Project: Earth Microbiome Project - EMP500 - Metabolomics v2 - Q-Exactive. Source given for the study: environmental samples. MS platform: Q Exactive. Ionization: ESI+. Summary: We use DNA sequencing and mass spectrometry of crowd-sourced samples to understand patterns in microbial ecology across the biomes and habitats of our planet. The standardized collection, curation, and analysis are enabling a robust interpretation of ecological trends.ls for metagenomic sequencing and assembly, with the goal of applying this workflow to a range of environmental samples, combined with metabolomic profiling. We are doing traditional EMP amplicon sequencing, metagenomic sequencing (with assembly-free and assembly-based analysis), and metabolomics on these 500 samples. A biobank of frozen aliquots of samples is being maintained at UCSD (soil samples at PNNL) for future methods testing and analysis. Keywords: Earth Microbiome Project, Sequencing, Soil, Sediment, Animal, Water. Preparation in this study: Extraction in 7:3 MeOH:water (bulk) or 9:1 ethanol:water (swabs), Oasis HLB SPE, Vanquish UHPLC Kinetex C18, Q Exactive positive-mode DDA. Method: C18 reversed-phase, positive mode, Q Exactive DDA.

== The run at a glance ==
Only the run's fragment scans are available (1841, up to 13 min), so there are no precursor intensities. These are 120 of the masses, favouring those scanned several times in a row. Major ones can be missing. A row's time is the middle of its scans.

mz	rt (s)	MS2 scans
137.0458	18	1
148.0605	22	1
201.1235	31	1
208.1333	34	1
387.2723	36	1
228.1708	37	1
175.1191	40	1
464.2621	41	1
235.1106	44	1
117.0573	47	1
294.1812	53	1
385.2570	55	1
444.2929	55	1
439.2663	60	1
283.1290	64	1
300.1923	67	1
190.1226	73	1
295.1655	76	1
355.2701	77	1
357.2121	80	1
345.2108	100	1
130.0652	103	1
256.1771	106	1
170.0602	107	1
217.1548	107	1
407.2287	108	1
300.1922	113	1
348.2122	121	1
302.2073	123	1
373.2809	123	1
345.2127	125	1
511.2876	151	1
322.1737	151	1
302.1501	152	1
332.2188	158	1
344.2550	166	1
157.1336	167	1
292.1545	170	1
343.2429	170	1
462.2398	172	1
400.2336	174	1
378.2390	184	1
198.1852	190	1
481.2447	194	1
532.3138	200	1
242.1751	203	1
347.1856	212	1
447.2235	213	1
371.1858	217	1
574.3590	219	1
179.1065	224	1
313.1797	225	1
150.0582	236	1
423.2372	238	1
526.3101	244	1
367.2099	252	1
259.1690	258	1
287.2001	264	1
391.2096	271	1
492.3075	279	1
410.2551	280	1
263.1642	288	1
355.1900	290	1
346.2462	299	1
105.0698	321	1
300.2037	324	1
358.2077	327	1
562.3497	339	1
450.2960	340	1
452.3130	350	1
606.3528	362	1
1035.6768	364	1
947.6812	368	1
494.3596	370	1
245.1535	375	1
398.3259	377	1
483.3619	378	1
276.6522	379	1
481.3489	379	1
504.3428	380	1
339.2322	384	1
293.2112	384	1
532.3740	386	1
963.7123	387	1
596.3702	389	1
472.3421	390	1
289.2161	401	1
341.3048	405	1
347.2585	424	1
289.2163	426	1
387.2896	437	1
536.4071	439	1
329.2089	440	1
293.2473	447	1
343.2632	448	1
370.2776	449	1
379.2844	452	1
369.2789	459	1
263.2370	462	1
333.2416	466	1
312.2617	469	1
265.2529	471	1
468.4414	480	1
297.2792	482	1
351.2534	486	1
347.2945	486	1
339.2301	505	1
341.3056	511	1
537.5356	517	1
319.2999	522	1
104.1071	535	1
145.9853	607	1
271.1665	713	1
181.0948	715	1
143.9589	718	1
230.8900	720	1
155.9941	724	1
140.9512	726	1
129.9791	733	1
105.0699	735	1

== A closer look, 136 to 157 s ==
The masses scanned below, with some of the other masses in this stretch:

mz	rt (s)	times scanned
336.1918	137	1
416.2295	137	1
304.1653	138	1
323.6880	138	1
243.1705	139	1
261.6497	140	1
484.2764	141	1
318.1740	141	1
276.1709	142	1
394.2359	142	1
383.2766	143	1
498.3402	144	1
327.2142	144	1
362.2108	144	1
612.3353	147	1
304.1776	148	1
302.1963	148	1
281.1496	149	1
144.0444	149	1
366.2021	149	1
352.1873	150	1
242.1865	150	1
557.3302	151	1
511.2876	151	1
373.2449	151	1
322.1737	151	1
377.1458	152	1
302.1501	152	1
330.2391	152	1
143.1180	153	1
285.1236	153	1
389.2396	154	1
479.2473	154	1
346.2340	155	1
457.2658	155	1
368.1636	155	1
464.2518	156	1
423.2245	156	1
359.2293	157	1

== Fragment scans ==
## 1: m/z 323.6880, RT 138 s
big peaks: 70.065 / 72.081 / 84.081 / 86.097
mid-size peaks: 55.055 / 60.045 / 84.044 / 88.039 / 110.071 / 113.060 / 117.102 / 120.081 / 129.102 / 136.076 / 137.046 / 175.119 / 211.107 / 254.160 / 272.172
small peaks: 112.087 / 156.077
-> Fragments with one fitting formula: 120.081 C8H10N+, 117.102 C5H13N2O+, 113.060 C6H9O2+, 110.071 C5H8N3+, 88.039 C3H6NO2+, 86.097 C5H12N+, 84.081 C5H10N+, 84.044 C4H6NO+, 72.081 C4H10N+, 70.065 C4H8N+, 60.045 C2H6NO+, 55.055 C4H7+. Often a marker: 120.081 (phenylalanine immonium), 86.097 (leucine or isoleucine immonium), 84.081 (lysine or pipecolate immonium); isomers are possible. Formula: undetermined. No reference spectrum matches.

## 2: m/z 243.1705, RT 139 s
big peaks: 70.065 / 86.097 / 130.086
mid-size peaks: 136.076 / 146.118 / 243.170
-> Likely formula C12H22N2O3 ([M+H]+, ion C12H23N2O3+). (p = 0.95). Class: Carboxylic acids and derivatives.
Peaks: 243.170 = precursor; 146.118 = C7H16NO2+ (C5H7NO lost); 130.086 = C6H12NO2+; 86.097 = C5H12N+; 70.065 = C4H8N+

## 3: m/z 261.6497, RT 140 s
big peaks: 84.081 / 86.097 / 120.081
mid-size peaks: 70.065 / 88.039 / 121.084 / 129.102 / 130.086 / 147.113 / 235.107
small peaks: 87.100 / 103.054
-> Formula: undetermined. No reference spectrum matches.

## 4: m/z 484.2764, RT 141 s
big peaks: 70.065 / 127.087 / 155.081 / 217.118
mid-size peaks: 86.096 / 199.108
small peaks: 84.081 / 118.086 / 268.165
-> Likely formula C22H37N5O7 ([M+H]+, ion C22H38N5O7+). (p = 0.96). Class: Polypeptides.
Peaks: 268.165 = C13H22N3O3+; 217.118 = C9H17N2O4+; 199.108 = C9H15N2O3+; 155.081 = C7H11N2O2+; 127.087 = C6H11N2O+; 118.086 = C5H12NO2+; 86.096 = C5H12N+; 84.081 = C5H10N+; 70.065 = C4H8N+

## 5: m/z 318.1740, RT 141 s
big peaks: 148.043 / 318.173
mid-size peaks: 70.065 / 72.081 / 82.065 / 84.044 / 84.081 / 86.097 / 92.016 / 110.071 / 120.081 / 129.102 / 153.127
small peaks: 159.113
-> Fragments with one fitting formula: 153.127 C10H17O+, 129.102 C6H13N2O+, 120.081 C8H10N+, 110.071 C5H8N3+, 86.097 C5H12N+, 84.081 C5H10N+, 84.044 C4H6NO+, 82.065 C5H8N+, 72.081 C4H10N+, 70.065 C4H8N+. Often a marker: 86.097 (leucine or isoleucine immonium), 70.065 (proline immonium); isomers are possible. Tentative formulas, best first: C15H28NO4S+ 0.23. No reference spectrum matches.

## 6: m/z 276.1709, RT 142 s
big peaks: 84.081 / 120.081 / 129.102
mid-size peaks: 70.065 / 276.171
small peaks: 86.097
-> Best ion formula, uncertain: C15H22N3O2+. (p = 0.60). Class: Carboxylic acids and derivatives.
Peaks: 276.171 = precursor; 129.102 = C6H13N2O+; 120.081 = C8H10N+; 86.097 = C5H12N+; 84.081 = C5H10N+; 70.065 = C4H8N+
Structure candidates for C15H23N3O3 [M+H-H2O]+, most likely first: 7% phenylalanyllysine, NCCCCC(NC(=O)C(N)Cc1ccccc1)C(=O)O; 5% Lysylphenylalanine, NCCCCC(N)C(=O)NC(Cc1ccccc1)C(=O)O; 88% not listed

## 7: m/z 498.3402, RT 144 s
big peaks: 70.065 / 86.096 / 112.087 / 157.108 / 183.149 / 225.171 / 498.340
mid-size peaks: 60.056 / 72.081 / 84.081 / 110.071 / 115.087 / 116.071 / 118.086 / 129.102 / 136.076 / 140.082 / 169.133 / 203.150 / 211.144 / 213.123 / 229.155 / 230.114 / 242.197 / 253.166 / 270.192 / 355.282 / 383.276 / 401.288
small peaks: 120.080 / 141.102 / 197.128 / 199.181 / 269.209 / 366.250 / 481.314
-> Likely formula C23H43N7O5 ([M+H]+, ion C23H44N7O5+). (p = 0.97). Class: Polypeptides.
Peaks: 498.340 = precursor; 481.314 = C23H41N6O5+ (NH3 lost); 383.276 = C18H35N6O3+; 366.250 = C18H32N5O3+; 355.282 = C17H35N6O2+; 270.192 = C12H24N5O2+; 269.209 = C12H25N6O+; 253.166 = C12H21N4O2+; 242.197 = C11H24N5O+; 230.114 = C9H16N3O4+; 229.155 = C11H21N2O3+; 225.171 = C11H21N4O+; 213.123 = C10H17N2O3+; 211.144 = C11H19N2O2+; 203.150 = C8H19N4O2+; 199.181 = C11H23N2O+; 197.128 = C10H17N2O2+; 183.149 = C10H19N2O+; 169.133 = C9H17N2O+; 157.108 = C6H13N4O+; 141.102 = C7H13N2O+; 140.082 = C6H10N3O+; 136.076 = C8H10NO+; 129.102 = C6H13N2O+; 120.080 = C8H10N+; 118.086 = C5H12NO2+; 116.071 = C5H10NO2+; 115.087 = C5H11N2O+; 112.087 = C5H10N3+; 110.071 = C5H8N3+; 86.096 = C5H12N+; 84.081 = C5H10N+; 72.081 = C4H10N+; 70.065 = C4H8N+

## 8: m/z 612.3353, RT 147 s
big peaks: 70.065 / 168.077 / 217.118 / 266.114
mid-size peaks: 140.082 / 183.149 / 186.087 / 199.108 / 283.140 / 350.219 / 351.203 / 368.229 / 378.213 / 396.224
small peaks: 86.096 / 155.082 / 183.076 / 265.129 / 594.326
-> Best ion formula, uncertain: C27H46N7O9+. (p = 0.53).
Peaks: 594.326 = C27H44N7O8+ (H2O lost); 351.203 = C17H27N4O4+; 266.114 = C12H16N3O4+; 217.118 = C9H17N2O4+; 199.108 = C9H15N2O3+; 186.087 = C7H12N3O3+; 183.149 = C10H19N2O+; 183.076 = C8H11N2O3+; 168.077 = C7H10N3O2+; 155.082 = C7H11N2O2+; 140.082 = C6H10N3O+; 86.096 = C5H12N+; 70.065 = C4H8N+

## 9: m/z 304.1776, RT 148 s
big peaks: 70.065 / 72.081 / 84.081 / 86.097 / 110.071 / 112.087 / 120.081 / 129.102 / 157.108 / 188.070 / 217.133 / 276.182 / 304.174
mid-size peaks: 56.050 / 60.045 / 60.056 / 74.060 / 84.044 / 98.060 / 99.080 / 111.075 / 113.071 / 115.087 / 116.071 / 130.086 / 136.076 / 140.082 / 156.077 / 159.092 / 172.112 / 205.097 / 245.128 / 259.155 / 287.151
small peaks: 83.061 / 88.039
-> Best ion formula, uncertain: C15H22N5O2+. A better scan would help confirm this. (p = 0.64).
Peaks: 304.174 = precursor; 287.151 = C15H19N4O2+ (NH3 lost); 276.182 = C14H22N5O+ (CO lost); 259.155 = C14H19N4O+ (CH3NO lost); 245.128 = C14H17N2O2+ (CH5N3 lost); 217.133 = C13H17N2O+ (C2H5N3O lost); 205.097 = C11H13N2O2+ (C4H9N3 lost); 188.070 = C11H10NO2+; 172.112 = C12H14N+; 159.092 = C10H11N2+; 157.108 = C6H13N4O+; 156.077 = C6H10N3O2+; 140.082 = C6H10N3O+; 136.076 = C8H10NO+; 130.086 = C6H12NO2+; 129.102 = C6H13N2O+; 120.081 = C8H10N+; 116.071 = C5H10NO2+; 115.087 = C5H11N2O+; 113.071 = C5H9N2O+; 112.087 = C5H10N3+; 110.071 = C5H8N3+; 99.080 = C6H11O+; 98.060 = C5H8NO+; 88.039 = C3H6NO2+; 86.097 = C5H12N+; 84.081 = C5H10N+; 84.044 = C4H6NO+; 83.061 = C4H7N2+; 74.060 = C3H8NO+; 72.081 = C4H10N+; 70.065 = C4H8N+; 60.045 = C2H6NO+; 56.050 = C3H6N+
Structure candidates for C15H21N5O2 [M+H]+, most likely first: 33% N=C(N)NCCCC1NC(=O)C(Cc2ccccc2)NC1=O; 67% not listed

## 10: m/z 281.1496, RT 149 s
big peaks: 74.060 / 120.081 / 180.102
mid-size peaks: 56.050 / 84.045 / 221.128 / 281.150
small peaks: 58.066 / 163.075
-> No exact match. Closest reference: H-Thr-Phe-OH, CC(O)C(N)C(=O)NC(Cc1ccccc1)C(=O)O ([M+H]+ 267.1339), shifted by +14.0157 (+CH2). (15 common, 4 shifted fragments) So [M+H]+ of C14H20N2O4. Probably one more CH2 (methylated form or homolog); the site is not known. The formula is firmer than the structure.
Peaks: 281.150 = precursor; 221.128 = C12H17N2O2+ (C2H4O2 lost); 180.102 = C10H14NO2+; 163.075 = C10H11O2+; 120.081 = C8H10N+; 84.045 = C4H6NO+; 74.060 = C3H8NO+; 58.066 = C3H8N+; 56.050 = C3H6N+

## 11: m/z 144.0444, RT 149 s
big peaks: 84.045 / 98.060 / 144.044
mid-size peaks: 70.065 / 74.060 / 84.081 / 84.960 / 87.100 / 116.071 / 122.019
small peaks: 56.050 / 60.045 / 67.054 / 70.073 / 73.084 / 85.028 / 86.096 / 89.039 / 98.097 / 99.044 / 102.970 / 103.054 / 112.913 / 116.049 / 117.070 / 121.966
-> Best ion formula, uncertain: C9H6NO+. A better scan would help confirm this.

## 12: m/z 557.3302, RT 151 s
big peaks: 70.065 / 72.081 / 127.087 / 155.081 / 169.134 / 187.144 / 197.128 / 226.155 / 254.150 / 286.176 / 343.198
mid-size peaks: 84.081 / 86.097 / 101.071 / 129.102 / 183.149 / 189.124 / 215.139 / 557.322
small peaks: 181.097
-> Likely formula C25H44N6O8 ([M+H]+, ion C25H45N6O8+). (p = 0.99). Class: Polypeptides.
Peaks: 343.198 = C15H27N4O5+; 286.176 = C13H24N3O4+; 254.150 = C12H20N3O3+; 226.155 = C11H20N3O2+; 215.139 = C10H19N2O3+; 197.128 = C10H17N2O2+; 189.124 = C8H17N2O3+; 187.144 = C9H19N2O2+; 183.149 = C10H19N2O+; 181.097 = C9H13N2O2+; 169.134 = C9H17N2O+; 155.081 = C7H11N2O2+; 129.102 = C6H13N2O+; 127.087 = C6H11N2O+; 101.071 = C4H9N2O+; 86.097 = C5H12N+; 84.081 = C5H10N+; 72.081 = C4H10N+; 70.065 = C4H8N+

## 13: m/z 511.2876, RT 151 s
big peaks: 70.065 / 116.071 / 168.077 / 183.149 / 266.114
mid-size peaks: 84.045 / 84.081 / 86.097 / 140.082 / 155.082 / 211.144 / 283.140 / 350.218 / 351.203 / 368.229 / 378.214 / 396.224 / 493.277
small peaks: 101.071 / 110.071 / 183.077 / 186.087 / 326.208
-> Likely formula C23H38N6O7 ([M+H]+, ion C23H39N6O7+). (p = 1.00). Class: Polypeptides.
Peaks: 493.277 = C23H37N6O6+ (H2O lost); 396.224 = C18H30N5O5+; 378.214 = C18H28N5O4+; 368.229 = C17H30N5O4+; 351.203 = C17H27N4O4+; 326.208 = C16H28N3O4+; 283.140 = C12H19N4O4+; 266.114 = C12H16N3O4+; 211.144 = C11H19N2O2+; 186.087 = C7H12N3O3+; 183.149 = C10H19N2O+; 183.077 = C8H11N2O3+; 168.077 = C7H10N3O2+; 155.082 = C7H11N2O2+; 140.082 = C6H10N3O+; 116.071 = C5H10NO2+; 110.071 = C5H8N3+; 101.071 = C4H9N2O+; 86.097 = C5H12N+; 84.081 = C5H10N+; 84.045 = C4H6NO+; 70.065 = C4H8N+
Structure candidates for C23H38N6O7 [M+H]+, most likely first: 6% CC(C)CC(NC(=O)C1CCCN1C(=O)CNC(=O)C(N)CCC(N)=O)C(=O)N1CCCC1C(=O)O (in silico); 5% CCC(C)C(NC(=O)C1CCCN1C(=O)CNC(=O)C(N)CCC(N)=O)C(=O)N1CCCC1C(=O)O (in silico); 89% not listed

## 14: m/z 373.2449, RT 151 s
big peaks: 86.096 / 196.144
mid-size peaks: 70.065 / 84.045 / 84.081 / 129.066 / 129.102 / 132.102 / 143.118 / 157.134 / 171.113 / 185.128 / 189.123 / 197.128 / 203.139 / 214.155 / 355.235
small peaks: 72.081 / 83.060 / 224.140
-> Likely formula C17H32N4O5 ([M+H]+, ion C17H33N4O5+). (p = 0.94). Class: Polypeptides.
Peaks: 355.235 = C17H31N4O4+ (H2O lost); 224.140 = C11H18N3O2+; 214.155 = C10H20N3O2+; 203.139 = C9H19N2O3+; 197.128 = C10H17N2O2+; 196.144 = C10H18N3O+; 189.123 = C8H17N2O3+; 185.128 = C9H17N2O2+; 171.113 = C8H15N2O2+; 157.134 = C8H17N2O+; 143.118 = C7H15N2O+; 132.102 = C6H14NO2+; 129.102 = C6H13N2O+; 129.066 = C5H9N2O2+; 86.096 = C5H12N+; 84.081 = C5H10N+; 84.045 = C4H6NO+; 83.060 = C4H7N2+; 72.081 = C4H10N+; 70.065 = C4H8N+

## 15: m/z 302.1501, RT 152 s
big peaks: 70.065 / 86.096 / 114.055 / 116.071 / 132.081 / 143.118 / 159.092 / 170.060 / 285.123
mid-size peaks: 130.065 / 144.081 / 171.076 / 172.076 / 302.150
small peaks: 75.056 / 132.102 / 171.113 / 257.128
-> Tentative: trp-pro (C16H19N3O3, [M+H]+), NC(Cc1c[nH]c2ccccc12)C(=O)N1CCCC1C(=O)O, or a close isomer. Class: Carboxylic acids and derivatives.
Peaks: 302.150 = precursor; 285.123 = C16H17N2O3+ (NH3 lost); 257.128 = C15H17N2O2+ (CH3NO lost); 170.060 = C11H8NO+; 159.092 = C10H11N2+; 144.081 = C10H10N+; 132.081 = C9H10N+

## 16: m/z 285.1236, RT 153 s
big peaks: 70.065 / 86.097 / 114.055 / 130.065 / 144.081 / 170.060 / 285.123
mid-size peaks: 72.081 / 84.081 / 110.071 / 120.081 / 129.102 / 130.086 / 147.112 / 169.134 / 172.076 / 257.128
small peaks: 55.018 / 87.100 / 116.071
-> Appears at about the same time as scan 15, and the two masses fit one molecule, C16H19N3O3, as [M+H]+ there and [M+H-NH3]+ here. That would make the ion C16H17N2O3+.
Peaks: 285.123 = precursor; 257.128 = C15H17N2O2+ (CO lost); 172.076 = C11H10NO+; 170.060 = C11H8NO+; 144.081 = C10H10N+; 130.086 = C6H12NO2+; 130.065 = C9H8N+; 120.081 = C8H10N+; 116.071 = C5H10NO2+; 114.055 = C5H8NO2+; 84.081 = C5H10N+; 72.081 = C4H10N+; 70.065 = C4H8N+; 55.018 = C3H3O+

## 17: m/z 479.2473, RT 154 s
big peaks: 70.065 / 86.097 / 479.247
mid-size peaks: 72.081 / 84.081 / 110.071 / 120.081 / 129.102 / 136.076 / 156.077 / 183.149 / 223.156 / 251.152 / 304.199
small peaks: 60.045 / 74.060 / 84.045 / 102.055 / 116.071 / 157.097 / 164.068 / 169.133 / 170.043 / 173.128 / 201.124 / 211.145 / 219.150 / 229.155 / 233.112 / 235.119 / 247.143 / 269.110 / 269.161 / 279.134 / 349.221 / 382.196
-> Likely formula C21H36N4O7 ([M+Na]+, ion C21H36N4NaO7+). Another ion of the same compound would help confirm this. (p = 0.93).
Peaks: 479.247 = precursor; 304.199 = C15H27N3NaO2+; 279.134 = C14H19N2O4+; 269.161 = C12H21N4O3+; 269.110 = C10H18N2NaO5+; 251.152 = C15H20N2Na+; 247.143 = C14H19N2O2+; 235.119 = C11H15N4O2+; 233.112 = C9H17N2O5+; 229.155 = C11H21N2O3+; 223.156 = C11H19N4O+; 219.150 = C13H19N2O+; 201.124 = C9H17N2O3+; 183.149 = C10H19N2O+; 173.128 = C8H17N2O2+; 170.043 = C5H9NNaO4+; 169.133 = C9H17N2O+; 164.068 = C7H11NNaO2+; 157.097 = C7H13N2O2+; 156.077 = C6H10N3O2+; 136.076 = C8H10NO+; 129.102 = C6H13N2O+; 120.081 = C8H10N+; 116.071 = C5H10NO2+; 110.071 = C5H8N3+; 102.055 = C4H8NO2+; 86.097 = C5H12N+; 84.081 = C5H10N+; 84.045 = C4H6NO+; 74.060 = C3H8NO+; 72.081 = C4H10N+; 70.065 = C4H8N+; 60.045 = C2H6NO+

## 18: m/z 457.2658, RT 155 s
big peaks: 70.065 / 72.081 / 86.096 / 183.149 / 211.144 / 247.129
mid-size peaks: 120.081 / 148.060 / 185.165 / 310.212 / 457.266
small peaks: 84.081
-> Comes out with scan 17, and together they fit one molecule, C21H36N4O7, as [M+Na]+ there and [M+H]+ here. So this ion is probably C21H37N4O7+.
Peaks: 457.266 = precursor; 310.212 = C16H28N3O3+; 247.129 = C10H19N2O5+; 211.144 = C11H19N2O2+; 185.165 = C10H21N2O+; 183.149 = C10H19N2O+; 148.060 = C5H10NO4+; 120.081 = C8H10N+; 86.096 = C5H12N+; 84.081 = C5H10N+; 72.081 = C4H10N+; 70.065 = C4H8N+
Structure candidates for C21H36N4O7 [M+H]+, most likely first: 9% CC(C)CC(NC(=O)C1CCCN1)C(=O)NC(CCC(=O)O)C(=O)NC(C(=O)O)C(C)C (in silico); 5% CCC(C)C(NC(=O)C1CCCN1)C(=O)NC(CCC(=O)O)C(=O)NC(C(=O)O)C(C)C (in silico); 86% not listed

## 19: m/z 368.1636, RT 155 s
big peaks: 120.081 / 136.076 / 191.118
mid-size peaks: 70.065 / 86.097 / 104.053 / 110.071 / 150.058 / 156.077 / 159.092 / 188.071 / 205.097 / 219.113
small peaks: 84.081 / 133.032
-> Tentative formulas, best first: C17H26N3O4S+ 0.88. Top candidate: [M+H]+ of C17H25N3O4S. Assuming C17H26N3O4S+: assigned product ions: 219.113 C12H15N2O2+, 205.097 C11H13N2O2+, 191.118 C11H15N2O+, 188.071 C11H10NO2+, 159.092 C10H11N2+, 156.077 C6H10N3O2+, 150.058 C5H12NO2S+, 136.076 C8H10NO+, 133.032 C5H9O2S+, 120.081 C8H10N+, 110.071 C5H8N3+, 104.053 C4H10NS+, 86.097 C5H12N+, 84.081 C5H10N+, 70.065 C4H8N+. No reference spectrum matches.

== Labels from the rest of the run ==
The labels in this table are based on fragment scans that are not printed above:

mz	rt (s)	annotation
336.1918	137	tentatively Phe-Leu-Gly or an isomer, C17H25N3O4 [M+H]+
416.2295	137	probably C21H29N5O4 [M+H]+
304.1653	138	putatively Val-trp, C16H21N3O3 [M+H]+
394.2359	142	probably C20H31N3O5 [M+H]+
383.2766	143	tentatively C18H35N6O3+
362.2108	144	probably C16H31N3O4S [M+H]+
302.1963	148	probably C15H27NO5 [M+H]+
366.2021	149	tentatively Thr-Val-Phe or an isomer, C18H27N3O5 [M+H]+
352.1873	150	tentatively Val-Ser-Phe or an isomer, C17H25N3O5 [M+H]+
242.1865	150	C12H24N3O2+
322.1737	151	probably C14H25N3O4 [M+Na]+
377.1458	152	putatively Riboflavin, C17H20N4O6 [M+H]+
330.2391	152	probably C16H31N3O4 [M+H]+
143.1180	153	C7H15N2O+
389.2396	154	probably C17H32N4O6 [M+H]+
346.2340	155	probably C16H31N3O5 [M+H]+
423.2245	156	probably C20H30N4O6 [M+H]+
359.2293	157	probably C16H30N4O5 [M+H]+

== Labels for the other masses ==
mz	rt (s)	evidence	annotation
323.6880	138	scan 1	unknown
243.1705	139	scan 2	probably C12H22N2O3 [M+H]+
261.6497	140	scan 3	unknown
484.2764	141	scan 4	probably C22H37N5O7 [M+H]+
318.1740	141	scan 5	unknown
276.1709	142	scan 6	tentatively C15H22N3O2+
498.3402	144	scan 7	probably C23H43N7O5 [M+H]+
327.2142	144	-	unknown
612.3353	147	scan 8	tentatively C27H46N7O9+
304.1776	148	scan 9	tentatively C15H22N5O2+
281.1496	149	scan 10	probably C14H20N2O4 [M+H]+
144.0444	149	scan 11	tentatively C9H6NO+
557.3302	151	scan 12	probably C25H44N6O8 [M+H]+
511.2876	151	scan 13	probably C23H38N6O7 [M+H]+
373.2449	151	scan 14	probably C17H32N4O5 [M+H]+
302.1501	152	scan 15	tentatively trp-pro or an isomer, C16H19N3O3 [M+H]+
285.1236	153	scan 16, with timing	probably [M+H-NH3]+ of the molecule that gives 302.1501 (tentatively trp-pro or an isomer)
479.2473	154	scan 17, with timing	probably [M+Na]+ of the molecule that gives 457.2658 (C21H36N4O7)
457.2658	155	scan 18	probably C21H36N4O7 [M+H]+
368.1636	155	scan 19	unknown
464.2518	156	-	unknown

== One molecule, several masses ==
- At 152 s, 2 masses probably come from one molecule, tentatively trp-pro or an isomer (C16H19N3O3): 302.1501 [M+H]+ and 285.1236 [M+H-NH3]+.
- At 155 s, 2 masses probably come from one molecule, C21H36N4O7: 457.2658 [M+H]+ and 479.2473 [M+Na]+.